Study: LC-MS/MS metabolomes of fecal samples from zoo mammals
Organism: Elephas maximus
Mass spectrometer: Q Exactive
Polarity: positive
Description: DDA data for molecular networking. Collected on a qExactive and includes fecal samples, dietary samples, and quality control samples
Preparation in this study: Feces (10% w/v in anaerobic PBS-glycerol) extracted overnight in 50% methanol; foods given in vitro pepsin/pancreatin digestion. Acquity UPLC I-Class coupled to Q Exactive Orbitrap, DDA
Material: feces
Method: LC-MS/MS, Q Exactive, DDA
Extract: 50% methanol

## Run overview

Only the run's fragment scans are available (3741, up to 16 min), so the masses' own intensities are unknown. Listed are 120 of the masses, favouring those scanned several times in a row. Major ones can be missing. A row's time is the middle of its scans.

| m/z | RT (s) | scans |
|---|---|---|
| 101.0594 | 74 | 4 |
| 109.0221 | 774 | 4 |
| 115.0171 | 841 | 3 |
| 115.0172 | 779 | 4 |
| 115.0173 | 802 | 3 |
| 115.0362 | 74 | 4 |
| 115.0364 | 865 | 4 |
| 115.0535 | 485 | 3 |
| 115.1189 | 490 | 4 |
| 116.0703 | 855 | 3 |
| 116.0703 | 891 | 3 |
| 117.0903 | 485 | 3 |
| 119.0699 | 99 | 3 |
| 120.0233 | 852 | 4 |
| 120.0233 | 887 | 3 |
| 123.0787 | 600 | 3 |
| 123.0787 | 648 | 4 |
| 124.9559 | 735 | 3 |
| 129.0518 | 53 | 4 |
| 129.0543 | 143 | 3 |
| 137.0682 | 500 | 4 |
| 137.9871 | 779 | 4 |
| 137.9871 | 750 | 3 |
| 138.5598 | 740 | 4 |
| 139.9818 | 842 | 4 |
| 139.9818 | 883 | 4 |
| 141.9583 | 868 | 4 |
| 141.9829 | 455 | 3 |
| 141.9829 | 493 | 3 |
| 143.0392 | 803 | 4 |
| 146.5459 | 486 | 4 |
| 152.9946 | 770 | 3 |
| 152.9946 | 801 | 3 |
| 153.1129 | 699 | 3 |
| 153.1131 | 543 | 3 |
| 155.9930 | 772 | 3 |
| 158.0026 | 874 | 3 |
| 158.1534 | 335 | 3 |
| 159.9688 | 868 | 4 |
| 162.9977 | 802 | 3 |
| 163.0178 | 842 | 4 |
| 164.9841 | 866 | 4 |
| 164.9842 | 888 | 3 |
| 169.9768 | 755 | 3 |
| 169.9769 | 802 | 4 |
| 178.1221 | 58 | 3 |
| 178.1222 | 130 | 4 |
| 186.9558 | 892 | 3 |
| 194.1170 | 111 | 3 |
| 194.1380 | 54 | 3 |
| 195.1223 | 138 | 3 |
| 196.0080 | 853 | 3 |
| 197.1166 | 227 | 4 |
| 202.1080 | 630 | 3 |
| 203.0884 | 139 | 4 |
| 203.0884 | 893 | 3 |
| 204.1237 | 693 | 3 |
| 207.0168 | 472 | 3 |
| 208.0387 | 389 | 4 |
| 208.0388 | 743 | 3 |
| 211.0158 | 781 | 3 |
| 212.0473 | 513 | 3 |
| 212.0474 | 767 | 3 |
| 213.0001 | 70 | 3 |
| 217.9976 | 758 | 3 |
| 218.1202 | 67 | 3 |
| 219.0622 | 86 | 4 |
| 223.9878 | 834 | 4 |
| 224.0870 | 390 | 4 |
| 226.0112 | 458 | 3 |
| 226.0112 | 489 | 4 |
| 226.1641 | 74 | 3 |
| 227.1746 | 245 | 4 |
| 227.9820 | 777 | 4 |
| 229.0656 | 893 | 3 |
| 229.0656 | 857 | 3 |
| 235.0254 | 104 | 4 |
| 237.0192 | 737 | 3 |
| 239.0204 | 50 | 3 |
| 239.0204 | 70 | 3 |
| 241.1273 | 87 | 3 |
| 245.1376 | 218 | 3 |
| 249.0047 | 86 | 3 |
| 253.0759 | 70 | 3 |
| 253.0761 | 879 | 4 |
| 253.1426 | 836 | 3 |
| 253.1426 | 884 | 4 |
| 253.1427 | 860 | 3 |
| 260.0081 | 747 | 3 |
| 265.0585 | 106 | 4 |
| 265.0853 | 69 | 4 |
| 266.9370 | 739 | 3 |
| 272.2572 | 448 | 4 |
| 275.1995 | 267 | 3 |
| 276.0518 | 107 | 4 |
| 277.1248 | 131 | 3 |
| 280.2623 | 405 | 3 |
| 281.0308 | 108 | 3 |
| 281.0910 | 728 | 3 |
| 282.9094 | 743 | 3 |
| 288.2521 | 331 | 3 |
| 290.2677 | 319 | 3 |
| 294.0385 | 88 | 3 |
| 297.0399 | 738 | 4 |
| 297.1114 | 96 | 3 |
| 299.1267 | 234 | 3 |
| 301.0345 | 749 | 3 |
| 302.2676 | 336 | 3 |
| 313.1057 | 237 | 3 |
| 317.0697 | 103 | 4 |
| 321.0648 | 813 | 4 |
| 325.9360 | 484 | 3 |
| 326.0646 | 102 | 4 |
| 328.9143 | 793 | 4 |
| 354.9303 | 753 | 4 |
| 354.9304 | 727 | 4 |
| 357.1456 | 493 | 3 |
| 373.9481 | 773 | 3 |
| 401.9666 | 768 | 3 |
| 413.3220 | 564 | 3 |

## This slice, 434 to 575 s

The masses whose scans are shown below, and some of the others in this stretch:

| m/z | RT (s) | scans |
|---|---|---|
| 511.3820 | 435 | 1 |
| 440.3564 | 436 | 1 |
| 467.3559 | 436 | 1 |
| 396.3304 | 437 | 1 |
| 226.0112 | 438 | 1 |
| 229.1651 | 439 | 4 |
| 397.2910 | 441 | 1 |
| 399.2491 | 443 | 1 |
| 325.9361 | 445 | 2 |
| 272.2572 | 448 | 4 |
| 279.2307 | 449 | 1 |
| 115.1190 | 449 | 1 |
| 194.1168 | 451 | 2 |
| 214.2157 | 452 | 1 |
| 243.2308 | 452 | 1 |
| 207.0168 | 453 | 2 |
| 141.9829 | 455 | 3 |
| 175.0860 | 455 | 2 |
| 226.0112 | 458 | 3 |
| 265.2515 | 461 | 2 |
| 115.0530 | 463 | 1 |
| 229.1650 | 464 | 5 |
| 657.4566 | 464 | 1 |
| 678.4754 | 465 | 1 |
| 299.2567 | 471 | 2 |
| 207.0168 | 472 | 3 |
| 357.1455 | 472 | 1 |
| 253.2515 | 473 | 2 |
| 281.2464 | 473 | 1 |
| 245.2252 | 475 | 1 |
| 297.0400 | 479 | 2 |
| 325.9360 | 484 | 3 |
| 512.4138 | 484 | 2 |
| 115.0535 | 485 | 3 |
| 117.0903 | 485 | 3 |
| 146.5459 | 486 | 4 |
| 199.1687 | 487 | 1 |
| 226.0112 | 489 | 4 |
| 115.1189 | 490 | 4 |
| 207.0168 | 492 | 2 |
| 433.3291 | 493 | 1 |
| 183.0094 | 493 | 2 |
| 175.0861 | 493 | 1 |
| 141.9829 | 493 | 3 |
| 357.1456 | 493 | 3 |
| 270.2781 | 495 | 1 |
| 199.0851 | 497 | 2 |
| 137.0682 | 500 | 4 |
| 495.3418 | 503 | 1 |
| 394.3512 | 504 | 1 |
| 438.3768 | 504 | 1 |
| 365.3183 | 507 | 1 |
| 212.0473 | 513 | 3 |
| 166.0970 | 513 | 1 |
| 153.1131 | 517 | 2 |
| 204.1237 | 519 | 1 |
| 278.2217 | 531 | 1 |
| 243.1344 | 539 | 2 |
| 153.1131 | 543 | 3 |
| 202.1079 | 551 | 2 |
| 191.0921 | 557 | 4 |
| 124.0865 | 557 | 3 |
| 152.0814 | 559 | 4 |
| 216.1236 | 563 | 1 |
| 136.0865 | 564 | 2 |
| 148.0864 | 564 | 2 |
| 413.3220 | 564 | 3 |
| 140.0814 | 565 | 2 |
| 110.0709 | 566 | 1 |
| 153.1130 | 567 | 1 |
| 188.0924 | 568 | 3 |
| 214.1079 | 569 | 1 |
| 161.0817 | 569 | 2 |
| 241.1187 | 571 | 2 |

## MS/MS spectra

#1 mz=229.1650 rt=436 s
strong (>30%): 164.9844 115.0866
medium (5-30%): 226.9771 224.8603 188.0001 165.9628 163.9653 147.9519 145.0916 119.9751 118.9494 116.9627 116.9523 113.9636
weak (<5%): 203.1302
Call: Ion formula C10H21N4O2+; adduct and structure open.
Fragment ions:
m/z 115.0866 C5H11N2O+ (loss of C5H10N2O)

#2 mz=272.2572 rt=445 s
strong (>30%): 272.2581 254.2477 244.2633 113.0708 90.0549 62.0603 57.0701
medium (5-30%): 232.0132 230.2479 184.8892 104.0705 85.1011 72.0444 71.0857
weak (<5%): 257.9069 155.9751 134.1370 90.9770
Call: Lipid: NAE 14:0 (C16H33NO2, [M+H]+). Branching and the place of the chain on the backbone are not determined.
Fragment ions:
m/z 272.2581 precursor
m/z 254.2477 C16H32NO+ (loss of H2O)
m/z 244.2633 C15H34NO+ (loss of CO)
m/z 230.2479 C14H32NO+ (loss of C2H2O)
m/z 104.0705 C4H10NO2+ (loss of C12H24)
m/z 90.0549 C3H8NO2+ (loss of C13H26)
m/z 85.1011 C6H13+ (loss of C10H21NO2)
m/z 72.0444 C3H6NO+
m/z 71.0857 C5H11+
m/z 62.0603 C2H8NO+
m/z 57.0701 C4H9+

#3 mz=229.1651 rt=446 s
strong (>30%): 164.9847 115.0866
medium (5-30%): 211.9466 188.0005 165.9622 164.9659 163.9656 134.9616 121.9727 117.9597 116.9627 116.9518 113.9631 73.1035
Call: Ion formula C10H21N4O2+; adduct and structure open.
Fragment ions:
m/z 115.0866 C5H11N2O+ (loss of C5H10N2O)

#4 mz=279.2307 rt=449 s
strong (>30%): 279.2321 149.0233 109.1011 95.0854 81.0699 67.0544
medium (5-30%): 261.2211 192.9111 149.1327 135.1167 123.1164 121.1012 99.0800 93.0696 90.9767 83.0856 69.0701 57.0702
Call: Ion formula C18H31O2+; adduct and structure open. Likely class: Fatty Acyls.
Fragment ions:
m/z 279.2321 precursor
m/z 261.2211 C18H29O+ (loss of H2O)
m/z 149.1327 C11H17+ (loss of C7H14O2)
m/z 135.1167 C10H15+ (loss of C8H16O2)
m/z 123.1164 C9H15+ (loss of C9H16O2)
m/z 121.1012 C9H13+ (loss of C9H18O2)
m/z 109.1011 C8H13+ (loss of C10H18O2)
m/z 99.0800 C6H11O+ (loss of C12H20O)
m/z 95.0854 C7H11+ (loss of C11H20O2)
m/z 93.0696 C7H9+ (loss of C11H22O2)
m/z 83.0856 C6H11+ (loss of C12H20O2)
m/z 81.0699 C6H9+ (loss of C12H22O2)
m/z 69.0701 C5H9+
m/z 67.0544 C5H7+
m/z 57.0702 C4H9+

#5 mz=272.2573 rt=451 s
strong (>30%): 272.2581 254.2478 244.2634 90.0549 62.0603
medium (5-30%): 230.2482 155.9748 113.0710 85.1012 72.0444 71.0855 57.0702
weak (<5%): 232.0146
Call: Lipid: NAE 14:0 (C16H33NO2, [M+H]+). Branching and the place of the chain on the backbone are not determined.
Fragment ions:
m/z 272.2581 precursor
m/z 254.2478 C16H32NO+ (loss of H2O)
m/z 244.2634 C15H34NO+ (loss of CO)
m/z 230.2482 C14H32NO+ (loss of C2H2O)
m/z 90.0549 C3H8NO2+ (loss of C13H26)
m/z 85.1012 C6H13+ (loss of C10H21NO2)
m/z 72.0444 C3H6NO+
m/z 71.0855 C5H11+
m/z 62.0603 C2H8NO+
m/z 57.0702 C4H9+

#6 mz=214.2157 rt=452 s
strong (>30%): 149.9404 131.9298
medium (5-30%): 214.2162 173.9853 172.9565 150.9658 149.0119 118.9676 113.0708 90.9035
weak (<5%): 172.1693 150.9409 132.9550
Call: Reads as inorganic or metal-containing ion.

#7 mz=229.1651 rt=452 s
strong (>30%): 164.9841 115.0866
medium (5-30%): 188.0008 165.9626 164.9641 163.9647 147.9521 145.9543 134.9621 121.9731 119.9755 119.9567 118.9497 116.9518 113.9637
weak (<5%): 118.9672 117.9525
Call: Ion formula C10H21N4O2+; adduct and structure open.
Fragment ions:
m/z 115.0866 C5H11N2O+ (loss of C5H10N2O)

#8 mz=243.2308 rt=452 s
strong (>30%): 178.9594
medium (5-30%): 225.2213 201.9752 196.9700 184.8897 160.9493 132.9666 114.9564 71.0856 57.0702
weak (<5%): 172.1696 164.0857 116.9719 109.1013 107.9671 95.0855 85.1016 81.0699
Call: Precursor loses H2O to 225.2213. By mass alone: 71.0856 C5H11+, 57.0702 C4H9+.

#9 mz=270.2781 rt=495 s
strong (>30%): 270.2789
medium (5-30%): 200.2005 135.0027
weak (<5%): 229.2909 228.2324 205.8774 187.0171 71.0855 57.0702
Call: Ion C17H36NO+, likely [M+H]+ of C17H35NO; structure open.

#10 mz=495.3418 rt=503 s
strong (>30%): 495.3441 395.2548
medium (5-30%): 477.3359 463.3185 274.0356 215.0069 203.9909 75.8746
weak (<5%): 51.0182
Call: Best ion formula, uncertain: C30H48NaO4+.
Fragment ions:
m/z 495.3441 precursor
m/z 463.3185 C29H44NaO3+ (loss of CH4O)
m/z 395.2548 C24H36NaO3+ (loss of C6H12O)

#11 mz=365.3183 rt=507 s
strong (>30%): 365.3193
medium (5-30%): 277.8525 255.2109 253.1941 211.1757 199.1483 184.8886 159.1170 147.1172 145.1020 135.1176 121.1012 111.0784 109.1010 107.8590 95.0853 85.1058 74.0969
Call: By mass alone: 159.1170 C12H15+, 147.1172 C11H15+, 121.1012 C9H13+, 109.1010 C8H13+, 95.0853 C7H11+, 74.0969 C4H12N+.

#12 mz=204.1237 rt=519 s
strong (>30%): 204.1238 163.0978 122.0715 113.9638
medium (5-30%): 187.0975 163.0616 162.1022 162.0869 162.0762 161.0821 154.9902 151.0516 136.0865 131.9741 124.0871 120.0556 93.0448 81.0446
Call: Ion formula C10H14N5+; adduct and structure open.

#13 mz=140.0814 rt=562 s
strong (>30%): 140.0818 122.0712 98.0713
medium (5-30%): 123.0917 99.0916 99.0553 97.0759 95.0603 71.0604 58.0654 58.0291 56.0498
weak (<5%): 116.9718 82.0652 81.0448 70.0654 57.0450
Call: Ion formula C6H10N3O+; adduct and structure open.
Fragment ions:
m/z 140.0818 precursor
m/z 122.0712 C6H8N3+ (loss of H2O)
m/z 99.0553 C4H7N2O+ (loss of C2H3N)
m/z 98.0713 C4H8N3+ (loss of C2H2O)
m/z 97.0759 C5H9N2+ (loss of HNCO)
m/z 95.0603 C5H7N2+ (loss of CH3NO)
m/z 82.0652 C5H8N+ (loss of CH2N2O)
m/z 81.0448 C4H5N2+ (loss of C2H5NO)
m/z 71.0604 C3H7N2+ (loss of C3H3NO)
m/z 58.0654 C3H8N+ (loss of C3H2N2O)
m/z 58.0291 C2H4NO+ (loss of C4H6N2)
m/z 57.0450 C2H5N2+ (loss of C4H5NO)
m/z 56.0498 C3H6N+ (loss of C3H4N2O)

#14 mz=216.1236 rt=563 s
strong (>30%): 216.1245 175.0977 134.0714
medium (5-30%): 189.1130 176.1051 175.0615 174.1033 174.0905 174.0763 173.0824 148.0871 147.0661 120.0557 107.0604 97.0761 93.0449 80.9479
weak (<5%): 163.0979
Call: Ion formula C11H14N5+; adduct and structure open.
Fragment ions:
m/z 216.1245 precursor
m/z 189.1130 C10H13N4+ (loss of HCN)
m/z 175.0977 C9H11N4+ (loss of C2H3N)
m/z 174.1033 C10H12N3+ (loss of CH2N2)
m/z 173.0824 C9H9N4+ (loss of C2H5N)
m/z 163.0979 C8H11N4+ (loss of C3H3N)
m/z 148.0871 C8H10N3+ (loss of C3H4N2)
m/z 147.0661 C7H7N4+ (loss of C4H7N)
m/z 134.0714 C7H8N3+ (loss of C4H6N2)
m/z 120.0557 C6H6N3+ (loss of C5H8N2)
m/z 107.0604 C6H7N2+ (loss of C5H7N3)
m/z 97.0761 C5H9N2+ (loss of C6H5N3)
m/z 93.0449 C5H5N2+ (loss of C6H9N3)

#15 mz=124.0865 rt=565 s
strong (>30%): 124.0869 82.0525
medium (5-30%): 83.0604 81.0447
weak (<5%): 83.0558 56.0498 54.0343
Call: Ion formula C6H10N3+; adduct and structure open.
Fragment ions:
m/z 124.0869 precursor
m/z 83.0604 C4H7N2+ (loss of C2H3N)
m/z 81.0447 C4H5N2+ (loss of C2H5N)
m/z 56.0498 C3H6N+ (loss of C3H4N2)
m/z 54.0343 C3H4N+ (loss of C3H6N2)

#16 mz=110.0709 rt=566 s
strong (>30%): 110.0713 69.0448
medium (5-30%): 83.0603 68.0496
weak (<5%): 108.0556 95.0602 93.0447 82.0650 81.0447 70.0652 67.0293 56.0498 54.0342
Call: Ion formula C5H8N3+; adduct and structure open.
Fragment ions:
m/z 110.0713 precursor
m/z 93.0447 C5H5N2+ (loss of NH3)
m/z 83.0603 C4H7N2+ (loss of HCN)
m/z 81.0447 C4H5N2+ (loss of CH3N)
m/z 70.0652 C4H8N+ (loss of CN2)
m/z 69.0448 C3H5N2+ (loss of C2H3N)
m/z 68.0496 C4H6N+ (loss of CH2N2)
m/z 67.0293 C3H3N2+ (loss of C2H5N)
m/z 56.0498 C3H6N+ (loss of C2H2N2)
m/z 54.0342 C3H4N+ (loss of C2H4N2)

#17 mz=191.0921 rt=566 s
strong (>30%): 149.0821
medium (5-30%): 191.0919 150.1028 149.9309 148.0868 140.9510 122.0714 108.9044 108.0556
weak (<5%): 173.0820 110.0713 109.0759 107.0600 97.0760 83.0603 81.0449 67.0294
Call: Ion formula C9H11N4O+; adduct and structure open.
Fragment ions:
m/z 191.0919 precursor
m/z 173.0820 C9H9N4+ (loss of H2O)
m/z 149.0821 C7H9N4+ (loss of C2H2O)
m/z 148.0868 C8H10N3+ (loss of HNCO)
m/z 122.0714 C6H8N3+ (loss of C3H3NO)
m/z 110.0713 C5H8N3+ (loss of C4H3NO)
m/z 109.0759 C6H9N2+ (loss of C3H2N2O)
m/z 108.0556 C5H6N3+ (loss of C4H5NO)
m/z 97.0760 C5H9N2+ (loss of C4H2N2O)
m/z 83.0603 C4H7N2+ (loss of C5H4N2O)

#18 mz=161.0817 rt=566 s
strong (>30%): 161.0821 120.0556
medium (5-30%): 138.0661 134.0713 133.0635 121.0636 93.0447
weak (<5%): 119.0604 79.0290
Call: Ion formula C8H9N4+; adduct and structure open.
Fragment ions:
m/z 161.0821 precursor
m/z 134.0713 C7H8N3+ (loss of HCN)
m/z 121.0636 C6H7N3+•
m/z 120.0556 C6H6N3+ (loss of C2H3N)
m/z 93.0447 C5H5N2+ (loss of C3H4N2)
m/z 79.0290 C4H3N2+ (loss of C4H6N2)

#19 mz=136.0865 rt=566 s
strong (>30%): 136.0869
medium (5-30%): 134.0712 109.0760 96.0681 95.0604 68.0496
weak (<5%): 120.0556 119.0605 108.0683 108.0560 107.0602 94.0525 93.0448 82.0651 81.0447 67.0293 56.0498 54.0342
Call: Ion formula C7H10N3+; adduct and structure open.
Fragment ions:
m/z 136.0869 precursor
m/z 120.0556 C6H6N3+ (loss of CH4)
m/z 119.0605 C7H7N2+ (loss of NH3)
m/z 109.0760 C6H9N2+ (loss of HCN)
m/z 108.0683 C6H8N2+•
m/z 108.0560 C5H6N3+ (loss of C2H4)
m/z 107.0602 C6H7N2+ (loss of CH3N)
m/z 95.0604 C5H7N2+ (loss of C2H3N)
m/z 93.0448 C5H5N2+ (loss of C2H5N)
m/z 82.0651 C5H8N+ (loss of C2H2N2)
m/z 81.0447 C4H5N2+ (loss of C3H5N)
m/z 68.0496 C4H6N+ (loss of C3H4N2)
m/z 67.0293 C3H3N2+ (loss of C4H7N)
m/z 56.0498 C3H6N+ (loss of C4H4N2)
m/z 54.0342 C3H4N+ (loss of C4H6N2)

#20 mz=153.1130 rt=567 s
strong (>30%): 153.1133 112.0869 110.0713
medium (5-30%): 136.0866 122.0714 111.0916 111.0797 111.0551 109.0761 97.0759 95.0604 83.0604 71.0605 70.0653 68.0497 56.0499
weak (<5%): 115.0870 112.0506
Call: Ion formula C7H13N4+; adduct and structure open.
Fragment ions:
m/z 153.1133 precursor
m/z 136.0866 C7H10N3+ (loss of NH3)
m/z 122.0714 C6H8N3+ (loss of CH5N)
m/z 112.0869 C5H10N3+ (loss of C2H3N)
m/z 111.0916 C6H11N2+ (loss of CH2N2)
m/z 110.0713 C5H8N3+ (loss of C2H5N)
m/z 109.0761 C6H9N2+ (loss of CH4N2)
m/z 97.0759 C5H9N2+ (loss of C2H4N2)
m/z 95.0604 C5H7N2+ (loss of C2H6N2)
m/z 83.0604 C4H7N2+ (loss of C3H6N2)
m/z 71.0605 C3H7N2+ (loss of C4H6N2)
m/z 70.0653 C4H8N+ (loss of C3H5N3)
m/z 68.0497 C4H6N+ (loss of C3H7N3)
m/z 56.0499 C3H6N+ (loss of C4H7N3)

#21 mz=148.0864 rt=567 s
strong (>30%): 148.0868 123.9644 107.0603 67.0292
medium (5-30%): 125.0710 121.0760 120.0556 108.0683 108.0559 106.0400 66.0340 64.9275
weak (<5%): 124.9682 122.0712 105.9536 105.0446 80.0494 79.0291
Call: Ion formula C8H10N3+; adduct and structure open.
Fragment ions:
m/z 148.0868 precursor
m/z 122.0712 C6H8N3+ (loss of C2H2)
m/z 121.0760 C7H9N2+ (loss of HCN)
m/z 120.0556 C6H6N3+ (loss of C2H4)
m/z 108.0683 C6H8N2+•
m/z 108.0559 C5H6N3+ (loss of C3H4)
m/z 107.0603 C6H7N2+ (loss of C2H3N)
m/z 106.0400 C5H4N3+ (loss of C3H6)
m/z 105.0446 C6H5N2+ (loss of C2H5N)
m/z 80.0494 C5H6N+ (loss of C3H4N2)
m/z 79.0291 C4H3N2+ (loss of C4H7N)
m/z 67.0292 C3H3N2+ (loss of C5H7N)
m/z 66.0340 C4H4N+ (loss of C4H6N2)

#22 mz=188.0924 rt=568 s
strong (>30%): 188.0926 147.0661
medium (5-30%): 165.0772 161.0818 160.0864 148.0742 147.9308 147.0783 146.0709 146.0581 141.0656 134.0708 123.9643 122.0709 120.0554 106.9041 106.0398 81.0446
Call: Ion formula C9H10N5+; adduct and structure open.
Fragment ions:
m/z 188.0926 precursor
m/z 161.0818 C8H9N4+ (loss of HCN)
m/z 148.0742 C7H8N4+•
m/z 147.0783 C8H9N3+•
m/z 147.0661 C7H7N4+ (loss of C2H3N)
m/z 146.0709 C8H8N3+ (loss of CH2N2)
m/z 146.0581 C7H6N4+•
m/z 134.0708 C7H8N3+ (loss of C2H2N2)
m/z 122.0709 C6H8N3+ (loss of C3H2N2)
m/z 120.0554 C6H6N3+ (loss of C3H4N2)
m/z 106.0398 C5H4N3+ (loss of C4H6N2)
m/z 81.0446 C4H5N2+ (loss of C5H5N3)

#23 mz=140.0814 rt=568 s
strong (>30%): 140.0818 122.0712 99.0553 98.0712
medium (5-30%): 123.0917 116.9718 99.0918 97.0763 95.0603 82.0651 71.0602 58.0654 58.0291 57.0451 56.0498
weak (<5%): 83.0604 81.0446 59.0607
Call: Ion formula C6H10N3O+; adduct and structure open.
Fragment ions:
m/z 140.0818 precursor
m/z 122.0712 C6H8N3+ (loss of H2O)
m/z 99.0553 C4H7N2O+ (loss of C2H3N)
m/z 98.0712 C4H8N3+ (loss of C2H2O)
m/z 97.0763 C5H9N2+ (loss of HNCO)
m/z 95.0603 C5H7N2+ (loss of CH3NO)
m/z 82.0651 C5H8N+ (loss of CH2N2O)
m/z 81.0446 C4H5N2+ (loss of C2H5NO)
m/z 71.0602 C3H7N2+ (loss of C3H3NO)
m/z 58.0654 C3H8N+ (loss of C3H2N2O)
m/z 58.0291 C2H4NO+ (loss of C4H6N2)
m/z 57.0451 C2H5N2+ (loss of C4H5NO)
m/z 56.0498 C3H6N+ (loss of C3H4N2O)

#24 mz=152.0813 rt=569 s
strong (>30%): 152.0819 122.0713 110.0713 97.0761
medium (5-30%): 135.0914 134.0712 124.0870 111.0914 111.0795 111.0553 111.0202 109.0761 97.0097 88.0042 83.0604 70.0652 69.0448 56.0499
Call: Ion formula C7H10N3O+; adduct and structure open.
Fragment ions:
m/z 152.0819 precursor
m/z 134.0712 C7H8N3+ (loss of H2O)
m/z 124.0870 C6H10N3+ (loss of CO)
m/z 122.0713 C6H8N3+ (loss of CH2O)
m/z 111.0553 C5H7N2O+ (loss of C2H3N)
m/z 110.0713 C5H8N3+ (loss of C2H2O)
m/z 109.0761 C6H9N2+ (loss of HNCO)
m/z 97.0761 C5H9N2+ (loss of C2HNO)
m/z 83.0604 C4H7N2+ (loss of C3H3NO)
m/z 70.0652 C4H8N+ (loss of C3H2N2O)
m/z 69.0448 C3H5N2+ (loss of C4H5NO)
m/z 56.0499 C3H6N+ (loss of C4H4N2O)

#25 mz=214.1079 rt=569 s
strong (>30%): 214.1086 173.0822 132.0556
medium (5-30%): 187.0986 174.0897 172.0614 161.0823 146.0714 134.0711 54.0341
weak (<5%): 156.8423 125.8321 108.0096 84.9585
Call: Ion formula C11H12N5+; adduct and structure open.
Fragment ions:
m/z 214.1086 precursor
m/z 187.0986 C10H11N4+ (loss of HCN)
m/z 174.0897 C9H10N4+•
m/z 173.0822 C9H9N4+ (loss of C2H3N)
m/z 172.0614 C8H6N5+ (loss of C3H6)
m/z 161.0823 C8H9N4+ (loss of C3H3N)
m/z 146.0714 C8H8N3+ (loss of C3H4N2)
m/z 134.0711 C7H8N3+ (loss of C4H4N2)
m/z 132.0556 C7H6N3+ (loss of C4H6N2)
m/z 54.0341 C3H4N+ (loss of C8H8N4)

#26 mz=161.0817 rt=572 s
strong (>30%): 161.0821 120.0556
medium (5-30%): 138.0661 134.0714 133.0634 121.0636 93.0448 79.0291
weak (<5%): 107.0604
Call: Ion formula C8H9N4+; adduct and structure open.
Fragment ions:
m/z 161.0821 precursor
m/z 134.0714 C7H8N3+ (loss of HCN)
m/z 121.0636 C6H7N3+•
m/z 120.0556 C6H6N3+ (loss of C2H3N)
m/z 93.0448 C5H5N2+ (loss of C3H4N2)
m/z 79.0291 C4H3N2+ (loss of C4H6N2)

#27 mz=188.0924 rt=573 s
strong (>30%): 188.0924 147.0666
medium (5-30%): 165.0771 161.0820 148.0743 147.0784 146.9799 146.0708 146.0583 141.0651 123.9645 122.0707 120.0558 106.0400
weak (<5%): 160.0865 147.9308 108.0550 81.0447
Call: Ion formula C9H10N5+; adduct and structure open.
Fragment ions:
m/z 188.0924 precursor
m/z 161.0820 C8H9N4+ (loss of HCN)
m/z 148.0743 C7H8N4+•
m/z 147.0784 C8H9N3+•
m/z 147.0666 C7H7N4+ (loss of C2H3N)
m/z 146.0708 C8H8N3+ (loss of CH2N2)
m/z 146.0583 C7H6N4+•
m/z 122.0707 C6H8N3+ (loss of C3H2N2)
m/z 120.0558 C6H6N3+ (loss of C3H4N2)
m/z 106.0400 C5H4N3+ (loss of C4H6N2)

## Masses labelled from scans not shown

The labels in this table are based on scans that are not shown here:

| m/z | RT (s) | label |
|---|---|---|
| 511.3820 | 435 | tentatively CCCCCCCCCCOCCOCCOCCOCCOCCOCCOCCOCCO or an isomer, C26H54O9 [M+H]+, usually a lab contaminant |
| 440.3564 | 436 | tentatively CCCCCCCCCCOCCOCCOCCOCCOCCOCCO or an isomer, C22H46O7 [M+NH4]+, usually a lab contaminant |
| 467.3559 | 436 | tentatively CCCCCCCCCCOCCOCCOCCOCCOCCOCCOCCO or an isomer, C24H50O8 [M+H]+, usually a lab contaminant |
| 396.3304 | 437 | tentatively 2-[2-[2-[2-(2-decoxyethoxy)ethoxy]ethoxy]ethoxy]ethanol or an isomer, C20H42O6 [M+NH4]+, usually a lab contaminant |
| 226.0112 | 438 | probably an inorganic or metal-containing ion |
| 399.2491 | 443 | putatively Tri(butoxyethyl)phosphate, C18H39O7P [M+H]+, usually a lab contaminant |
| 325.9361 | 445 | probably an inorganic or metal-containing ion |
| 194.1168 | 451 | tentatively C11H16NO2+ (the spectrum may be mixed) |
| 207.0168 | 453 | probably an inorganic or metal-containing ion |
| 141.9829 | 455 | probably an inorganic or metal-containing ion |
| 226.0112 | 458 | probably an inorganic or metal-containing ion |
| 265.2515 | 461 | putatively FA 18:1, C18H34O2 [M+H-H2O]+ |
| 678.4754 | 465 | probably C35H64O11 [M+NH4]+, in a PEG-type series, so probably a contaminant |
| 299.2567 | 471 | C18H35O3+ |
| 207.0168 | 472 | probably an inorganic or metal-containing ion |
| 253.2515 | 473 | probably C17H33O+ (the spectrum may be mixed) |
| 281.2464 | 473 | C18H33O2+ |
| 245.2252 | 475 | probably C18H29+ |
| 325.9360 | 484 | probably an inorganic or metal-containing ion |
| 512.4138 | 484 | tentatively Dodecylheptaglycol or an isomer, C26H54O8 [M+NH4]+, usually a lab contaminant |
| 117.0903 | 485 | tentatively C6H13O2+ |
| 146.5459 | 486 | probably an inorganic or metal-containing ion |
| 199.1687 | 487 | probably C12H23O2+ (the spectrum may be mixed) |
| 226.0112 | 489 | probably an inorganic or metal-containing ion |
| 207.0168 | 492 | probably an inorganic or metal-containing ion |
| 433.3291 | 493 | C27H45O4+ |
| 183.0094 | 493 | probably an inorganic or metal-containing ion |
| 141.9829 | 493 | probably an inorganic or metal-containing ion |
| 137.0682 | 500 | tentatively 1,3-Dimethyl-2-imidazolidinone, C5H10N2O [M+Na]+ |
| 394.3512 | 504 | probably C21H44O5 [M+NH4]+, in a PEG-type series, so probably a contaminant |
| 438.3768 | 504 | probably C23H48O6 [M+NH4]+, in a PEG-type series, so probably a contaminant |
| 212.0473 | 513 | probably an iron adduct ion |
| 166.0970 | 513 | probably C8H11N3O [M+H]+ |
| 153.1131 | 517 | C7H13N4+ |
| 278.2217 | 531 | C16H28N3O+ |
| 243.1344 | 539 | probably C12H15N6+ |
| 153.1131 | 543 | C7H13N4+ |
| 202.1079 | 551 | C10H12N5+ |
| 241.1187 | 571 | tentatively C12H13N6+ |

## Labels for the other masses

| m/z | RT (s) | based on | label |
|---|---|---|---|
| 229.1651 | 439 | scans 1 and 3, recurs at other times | C10H21N4O2+ (perhaps background, or a peak's tail) |
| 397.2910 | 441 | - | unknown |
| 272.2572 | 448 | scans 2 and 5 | NAE 14:0, C16H33NO2 [M+H]+ |
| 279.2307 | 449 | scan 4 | C18H31O2+ |
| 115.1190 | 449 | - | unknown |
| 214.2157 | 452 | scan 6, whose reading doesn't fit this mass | unknown |
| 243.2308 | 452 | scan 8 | unknown |
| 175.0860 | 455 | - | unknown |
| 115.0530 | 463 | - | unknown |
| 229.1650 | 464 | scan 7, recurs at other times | C10H21N4O2+ (perhaps background, or a peak's tail) |
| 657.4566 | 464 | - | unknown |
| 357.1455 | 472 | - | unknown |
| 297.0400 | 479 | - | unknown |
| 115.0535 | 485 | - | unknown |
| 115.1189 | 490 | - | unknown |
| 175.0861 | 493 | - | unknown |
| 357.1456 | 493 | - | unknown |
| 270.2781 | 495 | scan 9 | probably C17H35NO [M+H]+ |
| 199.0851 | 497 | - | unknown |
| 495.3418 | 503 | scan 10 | tentatively C30H48NaO4+ |
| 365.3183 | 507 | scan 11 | unknown |
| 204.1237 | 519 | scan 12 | probably C10H14N5+ |
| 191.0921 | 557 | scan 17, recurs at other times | C9H11N4O+ (perhaps background, or a peak's tail) |
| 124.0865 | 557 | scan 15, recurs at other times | C6H10N3+ (perhaps background, or a peak's tail) |
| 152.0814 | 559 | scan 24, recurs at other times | C7H10N3O+ (perhaps background, or a peak's tail) |
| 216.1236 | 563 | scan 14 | C11H14N5+ |
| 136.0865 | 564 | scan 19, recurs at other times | C7H10N3+ (perhaps background, or a peak's tail) |
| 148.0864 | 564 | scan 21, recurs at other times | C8H10N3+ (perhaps background, or a peak's tail) |
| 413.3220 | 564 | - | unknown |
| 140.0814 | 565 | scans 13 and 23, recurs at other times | C6H10N3O+ (perhaps background, or a peak's tail) |
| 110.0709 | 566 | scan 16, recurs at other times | C5H8N3+ (perhaps background, or a peak's tail) |
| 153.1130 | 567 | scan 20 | C7H13N4+ |
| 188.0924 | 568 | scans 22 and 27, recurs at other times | C9H10N5+ (perhaps background, or a peak's tail) |
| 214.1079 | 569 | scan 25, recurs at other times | C11H12N5+ (perhaps background, or a peak's tail) |
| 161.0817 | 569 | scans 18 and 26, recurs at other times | C8H9N4+ (perhaps background, or a peak's tail) |